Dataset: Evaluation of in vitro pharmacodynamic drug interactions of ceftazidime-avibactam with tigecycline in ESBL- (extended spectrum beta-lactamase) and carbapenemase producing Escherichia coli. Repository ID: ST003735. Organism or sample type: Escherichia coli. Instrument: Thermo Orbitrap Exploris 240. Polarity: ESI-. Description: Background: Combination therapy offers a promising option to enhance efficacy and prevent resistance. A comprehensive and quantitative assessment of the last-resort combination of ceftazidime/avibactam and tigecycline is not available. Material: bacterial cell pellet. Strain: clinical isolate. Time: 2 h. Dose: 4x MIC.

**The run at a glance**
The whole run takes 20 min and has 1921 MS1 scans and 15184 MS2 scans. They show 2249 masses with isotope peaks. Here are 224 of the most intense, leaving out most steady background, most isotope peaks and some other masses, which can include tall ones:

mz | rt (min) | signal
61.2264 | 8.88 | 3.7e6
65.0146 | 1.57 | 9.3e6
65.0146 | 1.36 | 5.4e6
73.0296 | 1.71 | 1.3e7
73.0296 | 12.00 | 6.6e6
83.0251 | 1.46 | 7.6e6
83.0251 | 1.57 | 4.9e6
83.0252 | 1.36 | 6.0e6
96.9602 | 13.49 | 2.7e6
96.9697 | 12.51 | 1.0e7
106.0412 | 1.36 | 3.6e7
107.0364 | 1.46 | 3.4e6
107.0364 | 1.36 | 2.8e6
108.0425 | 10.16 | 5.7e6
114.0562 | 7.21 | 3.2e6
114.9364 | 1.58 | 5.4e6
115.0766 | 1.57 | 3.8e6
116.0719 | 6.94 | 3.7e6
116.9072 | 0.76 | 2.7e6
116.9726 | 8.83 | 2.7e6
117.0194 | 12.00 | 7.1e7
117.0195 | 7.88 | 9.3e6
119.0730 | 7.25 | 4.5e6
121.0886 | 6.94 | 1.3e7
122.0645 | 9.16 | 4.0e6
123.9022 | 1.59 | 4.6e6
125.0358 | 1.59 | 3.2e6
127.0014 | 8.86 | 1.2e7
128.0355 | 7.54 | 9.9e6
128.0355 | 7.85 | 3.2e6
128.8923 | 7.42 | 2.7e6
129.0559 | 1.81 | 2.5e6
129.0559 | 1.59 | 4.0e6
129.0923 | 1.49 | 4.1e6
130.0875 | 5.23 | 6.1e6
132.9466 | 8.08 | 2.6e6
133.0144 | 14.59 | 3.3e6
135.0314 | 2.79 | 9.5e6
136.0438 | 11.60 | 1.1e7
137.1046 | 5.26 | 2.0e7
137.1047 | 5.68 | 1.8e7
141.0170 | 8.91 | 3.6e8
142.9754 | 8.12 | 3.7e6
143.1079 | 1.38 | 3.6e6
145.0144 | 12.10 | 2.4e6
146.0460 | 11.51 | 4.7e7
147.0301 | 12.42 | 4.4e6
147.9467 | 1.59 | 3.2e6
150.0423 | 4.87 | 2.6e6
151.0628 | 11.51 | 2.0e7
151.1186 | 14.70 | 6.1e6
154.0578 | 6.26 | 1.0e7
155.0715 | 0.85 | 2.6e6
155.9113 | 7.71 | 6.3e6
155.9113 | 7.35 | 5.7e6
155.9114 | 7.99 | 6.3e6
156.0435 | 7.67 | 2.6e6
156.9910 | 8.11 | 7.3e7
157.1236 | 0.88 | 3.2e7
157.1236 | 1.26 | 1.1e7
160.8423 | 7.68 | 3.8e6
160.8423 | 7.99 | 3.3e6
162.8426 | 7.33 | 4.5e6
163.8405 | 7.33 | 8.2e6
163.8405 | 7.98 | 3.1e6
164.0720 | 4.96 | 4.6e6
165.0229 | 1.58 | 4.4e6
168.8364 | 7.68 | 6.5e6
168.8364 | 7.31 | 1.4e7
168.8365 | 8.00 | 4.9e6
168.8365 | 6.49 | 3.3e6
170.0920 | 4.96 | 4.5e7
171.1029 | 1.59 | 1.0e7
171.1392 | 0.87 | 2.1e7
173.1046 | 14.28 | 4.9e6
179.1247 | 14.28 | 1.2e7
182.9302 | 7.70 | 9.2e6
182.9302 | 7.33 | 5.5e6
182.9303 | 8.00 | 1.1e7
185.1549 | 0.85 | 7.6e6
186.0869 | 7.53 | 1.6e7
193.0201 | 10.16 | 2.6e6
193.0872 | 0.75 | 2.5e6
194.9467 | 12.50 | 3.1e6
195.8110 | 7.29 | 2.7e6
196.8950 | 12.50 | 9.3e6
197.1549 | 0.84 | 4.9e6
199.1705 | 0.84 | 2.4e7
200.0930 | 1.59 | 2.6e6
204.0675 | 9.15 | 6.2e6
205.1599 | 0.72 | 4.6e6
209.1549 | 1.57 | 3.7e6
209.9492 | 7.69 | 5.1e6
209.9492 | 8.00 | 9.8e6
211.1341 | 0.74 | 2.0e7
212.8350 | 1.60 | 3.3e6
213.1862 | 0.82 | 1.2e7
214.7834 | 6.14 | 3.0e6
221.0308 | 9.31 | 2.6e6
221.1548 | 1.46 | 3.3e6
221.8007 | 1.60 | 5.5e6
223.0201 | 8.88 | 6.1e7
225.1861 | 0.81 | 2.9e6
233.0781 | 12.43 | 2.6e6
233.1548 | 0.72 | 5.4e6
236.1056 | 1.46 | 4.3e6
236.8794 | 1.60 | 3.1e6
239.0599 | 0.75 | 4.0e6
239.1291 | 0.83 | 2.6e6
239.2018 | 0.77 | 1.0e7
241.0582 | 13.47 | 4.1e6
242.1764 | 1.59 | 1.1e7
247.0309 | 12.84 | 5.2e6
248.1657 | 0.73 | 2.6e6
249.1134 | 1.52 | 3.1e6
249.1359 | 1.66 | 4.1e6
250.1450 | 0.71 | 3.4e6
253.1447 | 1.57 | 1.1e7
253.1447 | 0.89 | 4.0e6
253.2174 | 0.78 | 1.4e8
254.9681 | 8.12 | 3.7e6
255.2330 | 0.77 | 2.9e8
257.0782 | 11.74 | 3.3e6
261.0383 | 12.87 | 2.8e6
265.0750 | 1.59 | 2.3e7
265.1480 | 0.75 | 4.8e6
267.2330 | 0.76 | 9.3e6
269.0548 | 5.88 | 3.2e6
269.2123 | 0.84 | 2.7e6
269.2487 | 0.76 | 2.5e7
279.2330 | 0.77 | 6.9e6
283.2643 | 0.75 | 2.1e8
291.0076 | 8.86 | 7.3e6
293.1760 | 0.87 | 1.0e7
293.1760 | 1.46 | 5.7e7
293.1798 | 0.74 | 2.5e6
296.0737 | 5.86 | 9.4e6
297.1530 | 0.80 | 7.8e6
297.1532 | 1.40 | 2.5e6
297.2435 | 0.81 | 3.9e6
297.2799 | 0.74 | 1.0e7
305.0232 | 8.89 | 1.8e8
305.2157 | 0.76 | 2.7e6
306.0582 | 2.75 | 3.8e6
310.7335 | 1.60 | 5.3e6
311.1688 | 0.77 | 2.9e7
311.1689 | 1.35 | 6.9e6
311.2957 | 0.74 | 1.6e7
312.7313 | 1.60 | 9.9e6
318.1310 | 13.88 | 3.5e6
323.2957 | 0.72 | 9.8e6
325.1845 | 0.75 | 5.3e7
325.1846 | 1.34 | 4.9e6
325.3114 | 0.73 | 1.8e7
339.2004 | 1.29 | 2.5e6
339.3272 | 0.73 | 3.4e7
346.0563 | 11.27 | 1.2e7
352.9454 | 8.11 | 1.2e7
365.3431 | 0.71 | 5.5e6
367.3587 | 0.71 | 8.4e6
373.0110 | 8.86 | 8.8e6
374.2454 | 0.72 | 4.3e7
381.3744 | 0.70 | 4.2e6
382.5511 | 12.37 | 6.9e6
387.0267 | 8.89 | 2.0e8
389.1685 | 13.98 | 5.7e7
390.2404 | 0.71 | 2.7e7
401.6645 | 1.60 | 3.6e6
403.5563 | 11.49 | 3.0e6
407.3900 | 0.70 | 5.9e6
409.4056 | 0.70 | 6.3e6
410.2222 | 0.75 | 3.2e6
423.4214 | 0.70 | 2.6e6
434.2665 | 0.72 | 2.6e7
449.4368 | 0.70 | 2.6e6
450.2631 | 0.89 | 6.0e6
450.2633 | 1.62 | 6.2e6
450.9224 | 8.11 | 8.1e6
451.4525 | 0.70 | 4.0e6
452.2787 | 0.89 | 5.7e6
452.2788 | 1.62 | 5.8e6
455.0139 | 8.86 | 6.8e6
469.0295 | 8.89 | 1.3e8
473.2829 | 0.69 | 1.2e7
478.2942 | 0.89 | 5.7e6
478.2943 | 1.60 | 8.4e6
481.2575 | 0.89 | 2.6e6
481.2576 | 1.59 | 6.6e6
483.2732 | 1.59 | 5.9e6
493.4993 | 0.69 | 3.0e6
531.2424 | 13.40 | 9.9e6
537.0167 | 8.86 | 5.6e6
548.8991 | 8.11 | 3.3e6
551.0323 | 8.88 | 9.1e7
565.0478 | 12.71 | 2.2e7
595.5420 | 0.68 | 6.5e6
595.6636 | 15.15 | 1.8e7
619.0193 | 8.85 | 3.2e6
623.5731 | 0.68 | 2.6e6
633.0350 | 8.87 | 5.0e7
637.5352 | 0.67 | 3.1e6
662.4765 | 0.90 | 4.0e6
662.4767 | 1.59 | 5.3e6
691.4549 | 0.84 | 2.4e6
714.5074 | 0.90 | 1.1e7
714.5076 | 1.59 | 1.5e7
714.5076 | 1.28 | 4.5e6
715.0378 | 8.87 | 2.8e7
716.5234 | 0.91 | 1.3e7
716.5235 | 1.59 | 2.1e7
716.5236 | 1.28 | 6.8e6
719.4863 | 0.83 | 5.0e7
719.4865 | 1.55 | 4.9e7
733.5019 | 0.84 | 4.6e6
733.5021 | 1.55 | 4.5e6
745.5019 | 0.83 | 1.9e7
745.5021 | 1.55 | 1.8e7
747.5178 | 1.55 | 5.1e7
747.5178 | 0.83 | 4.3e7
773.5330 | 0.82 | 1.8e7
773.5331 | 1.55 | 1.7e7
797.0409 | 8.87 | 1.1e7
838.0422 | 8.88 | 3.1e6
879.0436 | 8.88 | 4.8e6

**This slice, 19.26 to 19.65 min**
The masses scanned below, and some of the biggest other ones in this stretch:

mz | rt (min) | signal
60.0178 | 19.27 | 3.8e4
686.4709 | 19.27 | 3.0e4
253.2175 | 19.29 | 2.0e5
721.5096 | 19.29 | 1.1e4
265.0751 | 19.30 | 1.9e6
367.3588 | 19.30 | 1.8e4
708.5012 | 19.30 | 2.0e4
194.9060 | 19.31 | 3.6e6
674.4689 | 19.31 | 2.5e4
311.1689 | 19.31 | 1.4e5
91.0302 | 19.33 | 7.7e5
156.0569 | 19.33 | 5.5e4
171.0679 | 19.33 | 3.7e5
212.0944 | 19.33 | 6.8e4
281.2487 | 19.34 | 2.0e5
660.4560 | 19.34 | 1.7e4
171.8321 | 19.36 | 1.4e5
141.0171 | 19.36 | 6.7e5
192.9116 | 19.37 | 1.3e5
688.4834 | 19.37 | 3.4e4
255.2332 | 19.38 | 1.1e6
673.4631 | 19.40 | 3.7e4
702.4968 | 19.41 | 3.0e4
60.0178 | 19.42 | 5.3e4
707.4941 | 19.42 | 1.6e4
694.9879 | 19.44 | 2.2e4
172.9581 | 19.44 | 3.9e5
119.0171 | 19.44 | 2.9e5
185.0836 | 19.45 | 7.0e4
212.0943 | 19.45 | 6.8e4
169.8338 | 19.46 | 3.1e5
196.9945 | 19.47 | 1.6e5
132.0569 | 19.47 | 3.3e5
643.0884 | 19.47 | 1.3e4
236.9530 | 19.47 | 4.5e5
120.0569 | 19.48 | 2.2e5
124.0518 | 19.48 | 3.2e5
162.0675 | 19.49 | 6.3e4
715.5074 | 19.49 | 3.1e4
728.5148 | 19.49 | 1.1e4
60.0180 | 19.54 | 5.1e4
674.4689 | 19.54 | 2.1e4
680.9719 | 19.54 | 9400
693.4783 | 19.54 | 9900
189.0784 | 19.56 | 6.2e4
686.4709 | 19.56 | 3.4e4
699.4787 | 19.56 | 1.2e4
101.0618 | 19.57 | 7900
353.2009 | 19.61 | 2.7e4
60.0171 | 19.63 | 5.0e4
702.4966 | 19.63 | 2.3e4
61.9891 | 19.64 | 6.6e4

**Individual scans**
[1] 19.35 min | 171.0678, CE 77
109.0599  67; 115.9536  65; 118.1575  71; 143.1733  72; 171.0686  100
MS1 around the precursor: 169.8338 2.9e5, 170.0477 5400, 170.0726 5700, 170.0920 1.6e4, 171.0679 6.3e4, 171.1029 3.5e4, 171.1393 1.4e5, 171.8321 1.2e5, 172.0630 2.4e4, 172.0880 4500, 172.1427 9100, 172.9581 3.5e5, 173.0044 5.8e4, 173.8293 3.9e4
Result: Composition C9H7N4-; not identified further. A better scan would help confirm this. The spectrum may be mixed.

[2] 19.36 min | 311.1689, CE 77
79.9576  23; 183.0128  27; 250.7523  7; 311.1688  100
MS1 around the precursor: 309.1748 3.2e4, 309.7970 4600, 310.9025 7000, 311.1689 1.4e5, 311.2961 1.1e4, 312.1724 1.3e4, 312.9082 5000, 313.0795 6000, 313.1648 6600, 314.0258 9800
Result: C17H27O3S-; most likely C17H28O3S as [M-H]-. No structure assigned. Confidence 0.79.
Ranked candidates for C17H28O3S [M-H]-: 4-undecylbenzenesulfonic acid, CCCCCCCCCCCc1ccc(S(=O)(=O)O)cc1, p=0.14 | 2-undecan-4-ylbenzenesulfonic acid, CCCCCCCC(CCC)c1ccccc1S(=O)(=O)O, p=0.06 | 2-undecan-6-ylbenzenesulfonic acid, CCCCCC(CCCCC)c1ccccc1S(=O)(=O)O, p=0.04 | 4-undecan-2-ylbenzenesulfonic acid, CCCCCCCCCC(C)c1ccc(S(=O)(=O)O)cc1, p=0.04 | C11-LAS, CCCCCCC(CCCC)c1ccc(S(=O)(=O)O)cc1, p=0.03 | not listed, p=0.69

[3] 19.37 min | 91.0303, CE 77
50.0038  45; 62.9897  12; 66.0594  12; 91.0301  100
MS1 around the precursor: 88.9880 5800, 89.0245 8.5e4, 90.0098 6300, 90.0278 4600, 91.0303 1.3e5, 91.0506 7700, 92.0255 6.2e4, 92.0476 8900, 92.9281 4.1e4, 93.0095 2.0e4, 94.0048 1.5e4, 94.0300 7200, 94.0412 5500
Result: C5H3N2-; most likely C5H4N2 as [M-H]-. No structure assigned. Confidence 0.88.
Ranked candidates for C5H4N2 [M-H]-: Pyrrole-2-carbonitrile, N#Cc1ccc[nH]1, p=0.30 | 1H-pyrrole-3-carbonitrile, N#Cc1cc[nH]c1, p=0.05 | not listed, p=0.65

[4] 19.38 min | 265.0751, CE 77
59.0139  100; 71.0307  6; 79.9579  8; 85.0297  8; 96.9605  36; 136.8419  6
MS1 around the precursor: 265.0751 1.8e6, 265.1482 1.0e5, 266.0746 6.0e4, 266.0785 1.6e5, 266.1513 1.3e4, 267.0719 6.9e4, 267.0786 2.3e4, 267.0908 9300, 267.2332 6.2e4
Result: Composition C10H17O6S-; not identified further. A better scan would help confirm this. Confidence 0.93.

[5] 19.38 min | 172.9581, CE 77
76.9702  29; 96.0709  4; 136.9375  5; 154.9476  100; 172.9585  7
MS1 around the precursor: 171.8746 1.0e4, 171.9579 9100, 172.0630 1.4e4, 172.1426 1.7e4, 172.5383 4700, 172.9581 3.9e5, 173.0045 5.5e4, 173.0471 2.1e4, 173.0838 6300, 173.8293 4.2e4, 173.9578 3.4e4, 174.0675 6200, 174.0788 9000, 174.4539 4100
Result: Losses from the precursor: H2O to 154.9476. Tentative composition C2H5O5S2-. A better scan would help confirm this. Confidence 0.84.

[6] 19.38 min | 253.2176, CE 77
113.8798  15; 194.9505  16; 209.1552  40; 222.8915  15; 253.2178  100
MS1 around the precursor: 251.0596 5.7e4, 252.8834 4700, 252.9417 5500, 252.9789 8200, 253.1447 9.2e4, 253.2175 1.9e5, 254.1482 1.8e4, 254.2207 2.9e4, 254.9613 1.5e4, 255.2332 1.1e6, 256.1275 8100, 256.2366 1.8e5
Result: C16H29O2-; most likely C16H30O2 as [M-H]-. No structure assigned.

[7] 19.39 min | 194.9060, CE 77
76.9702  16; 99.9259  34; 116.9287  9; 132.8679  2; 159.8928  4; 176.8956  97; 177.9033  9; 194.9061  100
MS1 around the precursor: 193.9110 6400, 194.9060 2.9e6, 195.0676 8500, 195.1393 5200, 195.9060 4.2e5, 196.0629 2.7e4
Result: Reads as inorganic or metal-containing ion. Confidence 0.80.

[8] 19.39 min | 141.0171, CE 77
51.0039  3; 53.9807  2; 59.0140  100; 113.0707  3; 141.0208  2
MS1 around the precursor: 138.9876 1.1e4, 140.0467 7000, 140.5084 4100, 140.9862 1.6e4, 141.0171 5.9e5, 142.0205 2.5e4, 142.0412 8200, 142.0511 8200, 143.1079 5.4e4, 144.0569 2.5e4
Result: Tentative composition C4H6NaO4-. Another ion of the same compound would help confirm this. Confidence 0.85.

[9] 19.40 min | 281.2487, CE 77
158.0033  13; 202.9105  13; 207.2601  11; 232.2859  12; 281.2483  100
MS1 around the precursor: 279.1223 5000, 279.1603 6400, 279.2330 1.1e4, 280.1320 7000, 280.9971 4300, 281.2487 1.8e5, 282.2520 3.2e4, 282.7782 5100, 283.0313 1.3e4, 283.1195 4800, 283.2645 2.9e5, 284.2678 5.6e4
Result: Composition C18H33O2-; not identified further.

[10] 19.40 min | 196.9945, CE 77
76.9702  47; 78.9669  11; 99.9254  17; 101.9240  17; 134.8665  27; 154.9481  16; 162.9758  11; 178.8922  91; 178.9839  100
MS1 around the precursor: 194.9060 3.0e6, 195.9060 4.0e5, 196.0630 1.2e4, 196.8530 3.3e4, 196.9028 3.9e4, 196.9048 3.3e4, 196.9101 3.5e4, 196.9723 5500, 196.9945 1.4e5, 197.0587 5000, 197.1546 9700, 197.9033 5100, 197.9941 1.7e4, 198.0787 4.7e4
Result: Reads as inorganic or metal-containing ion. Confidence 0.80. The spectrum may be mixed.

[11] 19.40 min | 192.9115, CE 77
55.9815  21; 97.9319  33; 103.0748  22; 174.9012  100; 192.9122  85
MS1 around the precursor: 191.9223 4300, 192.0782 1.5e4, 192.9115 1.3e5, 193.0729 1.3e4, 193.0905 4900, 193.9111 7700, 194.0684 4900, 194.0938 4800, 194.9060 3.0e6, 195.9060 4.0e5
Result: Reads as inorganic or metal-containing ion. Confidence 0.65.

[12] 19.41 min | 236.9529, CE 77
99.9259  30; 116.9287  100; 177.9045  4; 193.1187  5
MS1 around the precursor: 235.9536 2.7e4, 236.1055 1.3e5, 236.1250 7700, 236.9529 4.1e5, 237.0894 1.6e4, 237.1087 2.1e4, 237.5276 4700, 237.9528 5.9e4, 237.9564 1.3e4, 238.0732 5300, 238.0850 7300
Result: Reads as iron adduct ion (FeC5H9O5S-). Confidence 0.60.

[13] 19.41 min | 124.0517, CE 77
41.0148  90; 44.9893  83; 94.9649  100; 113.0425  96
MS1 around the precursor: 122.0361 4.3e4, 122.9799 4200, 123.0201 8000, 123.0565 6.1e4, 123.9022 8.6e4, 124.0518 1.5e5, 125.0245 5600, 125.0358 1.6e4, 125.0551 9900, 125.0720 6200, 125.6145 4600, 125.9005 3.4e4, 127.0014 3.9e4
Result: Tentative composition C5H6N3O-.

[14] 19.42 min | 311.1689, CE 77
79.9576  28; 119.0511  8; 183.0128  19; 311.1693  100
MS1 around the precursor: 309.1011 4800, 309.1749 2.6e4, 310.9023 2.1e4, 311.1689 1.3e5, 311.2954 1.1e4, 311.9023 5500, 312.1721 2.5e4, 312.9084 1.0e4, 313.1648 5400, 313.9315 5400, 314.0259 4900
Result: C17H27O3S-; most likely C17H28O3S as [M-H]-. No structure assigned. Confidence 0.89. Class: Benzene and substituted derivatives.
Ranked candidates for C17H28O3S [M-H]-: C11-LAS, CCCCCCC(CCCC)c1ccc(S(=O)(=O)O)cc1, p=0.06 | 4-undecylbenzenesulfonic acid, CCCCCCCCCCCc1ccc(S(=O)(=O)O)cc1, p=0.04 | not listed, p=0.90

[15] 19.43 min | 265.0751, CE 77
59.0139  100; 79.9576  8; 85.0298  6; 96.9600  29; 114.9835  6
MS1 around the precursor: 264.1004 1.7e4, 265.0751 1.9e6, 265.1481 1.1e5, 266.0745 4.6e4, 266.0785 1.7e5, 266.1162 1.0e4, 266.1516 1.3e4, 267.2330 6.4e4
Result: Composition C10H17O6S-; not identified further. A better scan would help confirm this. Confidence 0.93.

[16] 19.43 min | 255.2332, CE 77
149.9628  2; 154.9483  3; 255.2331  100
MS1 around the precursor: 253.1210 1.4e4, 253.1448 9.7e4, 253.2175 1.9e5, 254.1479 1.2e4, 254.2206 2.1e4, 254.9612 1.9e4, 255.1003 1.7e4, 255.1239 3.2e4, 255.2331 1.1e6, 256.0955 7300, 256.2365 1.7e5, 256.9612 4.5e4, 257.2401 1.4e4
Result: Composition C16H31O2-; not identified further. A better scan would help confirm this.

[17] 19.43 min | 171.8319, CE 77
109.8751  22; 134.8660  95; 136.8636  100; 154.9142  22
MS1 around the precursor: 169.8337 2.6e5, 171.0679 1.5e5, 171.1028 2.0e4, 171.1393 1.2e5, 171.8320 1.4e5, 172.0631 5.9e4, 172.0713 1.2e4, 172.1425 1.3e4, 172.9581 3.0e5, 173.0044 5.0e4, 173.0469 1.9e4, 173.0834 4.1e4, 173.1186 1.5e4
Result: Reads as inorganic or metal-containing ion. Confidence 0.80.

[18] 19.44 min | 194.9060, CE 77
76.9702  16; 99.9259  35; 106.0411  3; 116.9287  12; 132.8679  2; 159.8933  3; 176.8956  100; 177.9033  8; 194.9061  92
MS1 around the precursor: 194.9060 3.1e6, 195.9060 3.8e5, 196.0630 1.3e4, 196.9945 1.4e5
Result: Reads as inorganic or metal-containing ion. Confidence 0.80.

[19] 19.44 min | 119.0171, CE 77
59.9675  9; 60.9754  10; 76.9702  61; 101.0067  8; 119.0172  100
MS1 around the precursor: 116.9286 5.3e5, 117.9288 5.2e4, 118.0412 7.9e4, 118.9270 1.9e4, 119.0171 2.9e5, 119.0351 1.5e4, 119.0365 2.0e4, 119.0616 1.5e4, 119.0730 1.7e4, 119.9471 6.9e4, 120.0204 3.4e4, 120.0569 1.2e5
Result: Losses from the precursor: H2O to 101.0067, C3H6 to 76.9702. Tentative composition C4H7O2S-. Confidence 0.51.

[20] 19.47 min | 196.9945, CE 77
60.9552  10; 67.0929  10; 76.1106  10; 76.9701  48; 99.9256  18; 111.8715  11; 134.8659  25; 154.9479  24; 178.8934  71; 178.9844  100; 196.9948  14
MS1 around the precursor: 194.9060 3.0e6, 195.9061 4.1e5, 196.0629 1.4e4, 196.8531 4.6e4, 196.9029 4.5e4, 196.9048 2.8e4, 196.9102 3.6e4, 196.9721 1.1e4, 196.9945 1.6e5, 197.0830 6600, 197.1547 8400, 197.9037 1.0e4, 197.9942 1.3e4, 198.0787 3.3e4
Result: Reads as inorganic or metal-containing ion. Confidence 0.80. The spectrum may be mixed.

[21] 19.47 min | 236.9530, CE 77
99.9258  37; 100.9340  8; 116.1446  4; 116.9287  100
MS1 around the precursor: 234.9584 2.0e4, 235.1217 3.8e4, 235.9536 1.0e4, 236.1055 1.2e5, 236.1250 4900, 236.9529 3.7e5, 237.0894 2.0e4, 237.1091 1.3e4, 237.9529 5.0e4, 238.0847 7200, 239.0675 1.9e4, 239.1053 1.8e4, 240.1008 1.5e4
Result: Reads as inorganic or metal-containing ion. A better scan would help confirm this. Confidence 0.78.

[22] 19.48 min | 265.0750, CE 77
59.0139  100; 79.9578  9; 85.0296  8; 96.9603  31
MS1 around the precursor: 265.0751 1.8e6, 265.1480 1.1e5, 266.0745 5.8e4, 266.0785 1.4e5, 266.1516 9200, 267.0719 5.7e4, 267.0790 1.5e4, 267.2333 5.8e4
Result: Composition C10H17O6S-; not identified further. A better scan would help confirm this. Confidence 0.90.

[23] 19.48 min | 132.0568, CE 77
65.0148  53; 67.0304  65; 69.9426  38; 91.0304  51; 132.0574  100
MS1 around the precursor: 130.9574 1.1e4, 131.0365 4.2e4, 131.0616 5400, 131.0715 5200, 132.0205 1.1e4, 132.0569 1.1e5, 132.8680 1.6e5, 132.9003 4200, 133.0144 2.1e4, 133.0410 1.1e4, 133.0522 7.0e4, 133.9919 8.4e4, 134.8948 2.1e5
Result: C7H6N3-; most likely C7H7N3 as [M-H]-. No structure assigned. Confidence 0.89.
Ranked candidates for C7H7N3 [M-H]-: 2-(1H-pyrrol-2-yl)-1H-imidazole, c1c[nH]c(-c2ncc[nH]2)c1, p=0.13 | 2-pyrrol-1-yl-1H-imidazole, c1ccn(-c2ncc[nH]2)c1, p=0.03 | not listed, p=0.84

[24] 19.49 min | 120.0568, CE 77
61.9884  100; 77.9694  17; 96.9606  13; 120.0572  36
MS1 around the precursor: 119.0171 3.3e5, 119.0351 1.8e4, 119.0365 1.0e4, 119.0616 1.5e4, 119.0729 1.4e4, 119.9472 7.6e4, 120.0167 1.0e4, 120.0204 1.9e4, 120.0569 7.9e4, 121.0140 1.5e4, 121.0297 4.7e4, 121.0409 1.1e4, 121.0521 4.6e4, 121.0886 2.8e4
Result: Composition C6H6N3-; not identified further. A better scan would help confirm this. Much of the strong signal is not assigned to this ion. The spectrum may be mixed.

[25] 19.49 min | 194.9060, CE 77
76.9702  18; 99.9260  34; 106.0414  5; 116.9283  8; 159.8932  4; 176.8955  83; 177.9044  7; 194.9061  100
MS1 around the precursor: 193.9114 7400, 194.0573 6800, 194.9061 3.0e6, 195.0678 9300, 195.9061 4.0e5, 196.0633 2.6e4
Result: Reads as inorganic or metal-containing ion. Confidence 0.80.

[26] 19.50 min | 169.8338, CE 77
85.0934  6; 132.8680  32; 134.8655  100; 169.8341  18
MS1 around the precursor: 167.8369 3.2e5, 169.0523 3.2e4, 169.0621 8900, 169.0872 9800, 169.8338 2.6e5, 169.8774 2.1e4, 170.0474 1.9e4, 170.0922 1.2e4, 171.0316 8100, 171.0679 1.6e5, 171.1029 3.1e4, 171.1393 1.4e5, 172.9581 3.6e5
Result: Reads as inorganic or metal-containing ion. A better scan would help confirm this. Confidence 0.78.

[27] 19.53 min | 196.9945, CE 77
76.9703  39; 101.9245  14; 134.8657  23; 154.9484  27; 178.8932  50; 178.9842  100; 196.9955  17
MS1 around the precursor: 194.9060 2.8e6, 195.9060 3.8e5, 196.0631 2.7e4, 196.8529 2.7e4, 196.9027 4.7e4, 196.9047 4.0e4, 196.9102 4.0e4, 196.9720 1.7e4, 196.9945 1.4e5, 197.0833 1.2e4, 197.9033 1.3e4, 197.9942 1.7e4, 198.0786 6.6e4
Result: Reads as inorganic or metal-containing ion. Confidence 0.80. The spectrum may be mixed.

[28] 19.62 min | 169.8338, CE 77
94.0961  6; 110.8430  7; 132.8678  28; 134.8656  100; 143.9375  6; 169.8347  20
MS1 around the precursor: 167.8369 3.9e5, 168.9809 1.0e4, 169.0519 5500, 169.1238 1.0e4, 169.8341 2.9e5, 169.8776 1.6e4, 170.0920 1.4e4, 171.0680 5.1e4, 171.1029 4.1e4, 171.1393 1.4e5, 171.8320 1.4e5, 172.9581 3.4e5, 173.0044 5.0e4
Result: Reads as inorganic or metal-containing ion. A better scan would help confirm this. Confidence 0.78.

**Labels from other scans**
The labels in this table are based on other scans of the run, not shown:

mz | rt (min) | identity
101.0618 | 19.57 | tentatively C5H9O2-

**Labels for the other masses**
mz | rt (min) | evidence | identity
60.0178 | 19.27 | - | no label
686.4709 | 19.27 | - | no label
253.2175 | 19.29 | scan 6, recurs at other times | probably C16H30O2 [M-H]- (perhaps background, or a peak's tail)
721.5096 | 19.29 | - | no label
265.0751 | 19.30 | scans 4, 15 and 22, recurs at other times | probably C10H17O6S- (perhaps background, or a peak's tail)
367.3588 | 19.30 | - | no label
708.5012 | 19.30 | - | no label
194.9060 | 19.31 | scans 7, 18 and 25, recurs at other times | probably an inorganic or metal-containing ion (perhaps background, or a peak's tail)
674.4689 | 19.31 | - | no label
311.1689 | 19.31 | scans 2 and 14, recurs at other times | probably C17H28O3S [M-H]- (perhaps background, or a peak's tail)
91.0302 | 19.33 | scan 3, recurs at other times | probably C5H4N2 [M-H]- (perhaps background, or a peak's tail)
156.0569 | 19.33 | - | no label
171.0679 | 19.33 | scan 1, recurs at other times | probably C9H7N4- (the spectrum may be mixed) (perhaps background, or a peak's tail)
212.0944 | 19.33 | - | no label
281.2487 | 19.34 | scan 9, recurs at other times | probably C18H33O2- (perhaps background, or a peak's tail)
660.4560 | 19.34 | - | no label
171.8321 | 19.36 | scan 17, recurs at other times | probably an inorganic or metal-containing ion (perhaps background, or a peak's tail)
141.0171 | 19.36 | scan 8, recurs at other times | tentatively C4H6NaO4- (perhaps background, or a peak's tail)
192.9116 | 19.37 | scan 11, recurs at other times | probably an inorganic or metal-containing ion (perhaps background, or a peak's tail)
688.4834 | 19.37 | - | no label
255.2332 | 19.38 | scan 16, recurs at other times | probably C16H31O2- (perhaps background, or a peak's tail)
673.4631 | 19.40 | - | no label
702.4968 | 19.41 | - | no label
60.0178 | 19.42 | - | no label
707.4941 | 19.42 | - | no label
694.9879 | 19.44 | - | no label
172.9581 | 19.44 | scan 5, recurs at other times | tentatively C2H5O5S2- (perhaps background, or a peak's tail)
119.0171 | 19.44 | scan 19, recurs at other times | tentatively C4H7O2S- (perhaps background, or a peak's tail)
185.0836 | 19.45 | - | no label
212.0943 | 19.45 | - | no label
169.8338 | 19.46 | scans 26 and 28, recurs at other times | probably an inorganic or metal-containing ion (perhaps background, or a peak's tail)
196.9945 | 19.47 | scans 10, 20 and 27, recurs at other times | probably an inorganic or metal-containing ion (perhaps background, or a peak's tail)
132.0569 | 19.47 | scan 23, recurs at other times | probably C7H7N3 [M-H]- (perhaps background, or a peak's tail)
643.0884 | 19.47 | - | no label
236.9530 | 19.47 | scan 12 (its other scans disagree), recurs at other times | probably an iron adduct ion (perhaps background, or a peak's tail)
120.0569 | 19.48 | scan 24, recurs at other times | probably C6H6N3- (the spectrum may be mixed) (perhaps background, or a peak's tail)
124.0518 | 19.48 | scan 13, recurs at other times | tentatively C5H6N3O- (perhaps background, or a peak's tail)
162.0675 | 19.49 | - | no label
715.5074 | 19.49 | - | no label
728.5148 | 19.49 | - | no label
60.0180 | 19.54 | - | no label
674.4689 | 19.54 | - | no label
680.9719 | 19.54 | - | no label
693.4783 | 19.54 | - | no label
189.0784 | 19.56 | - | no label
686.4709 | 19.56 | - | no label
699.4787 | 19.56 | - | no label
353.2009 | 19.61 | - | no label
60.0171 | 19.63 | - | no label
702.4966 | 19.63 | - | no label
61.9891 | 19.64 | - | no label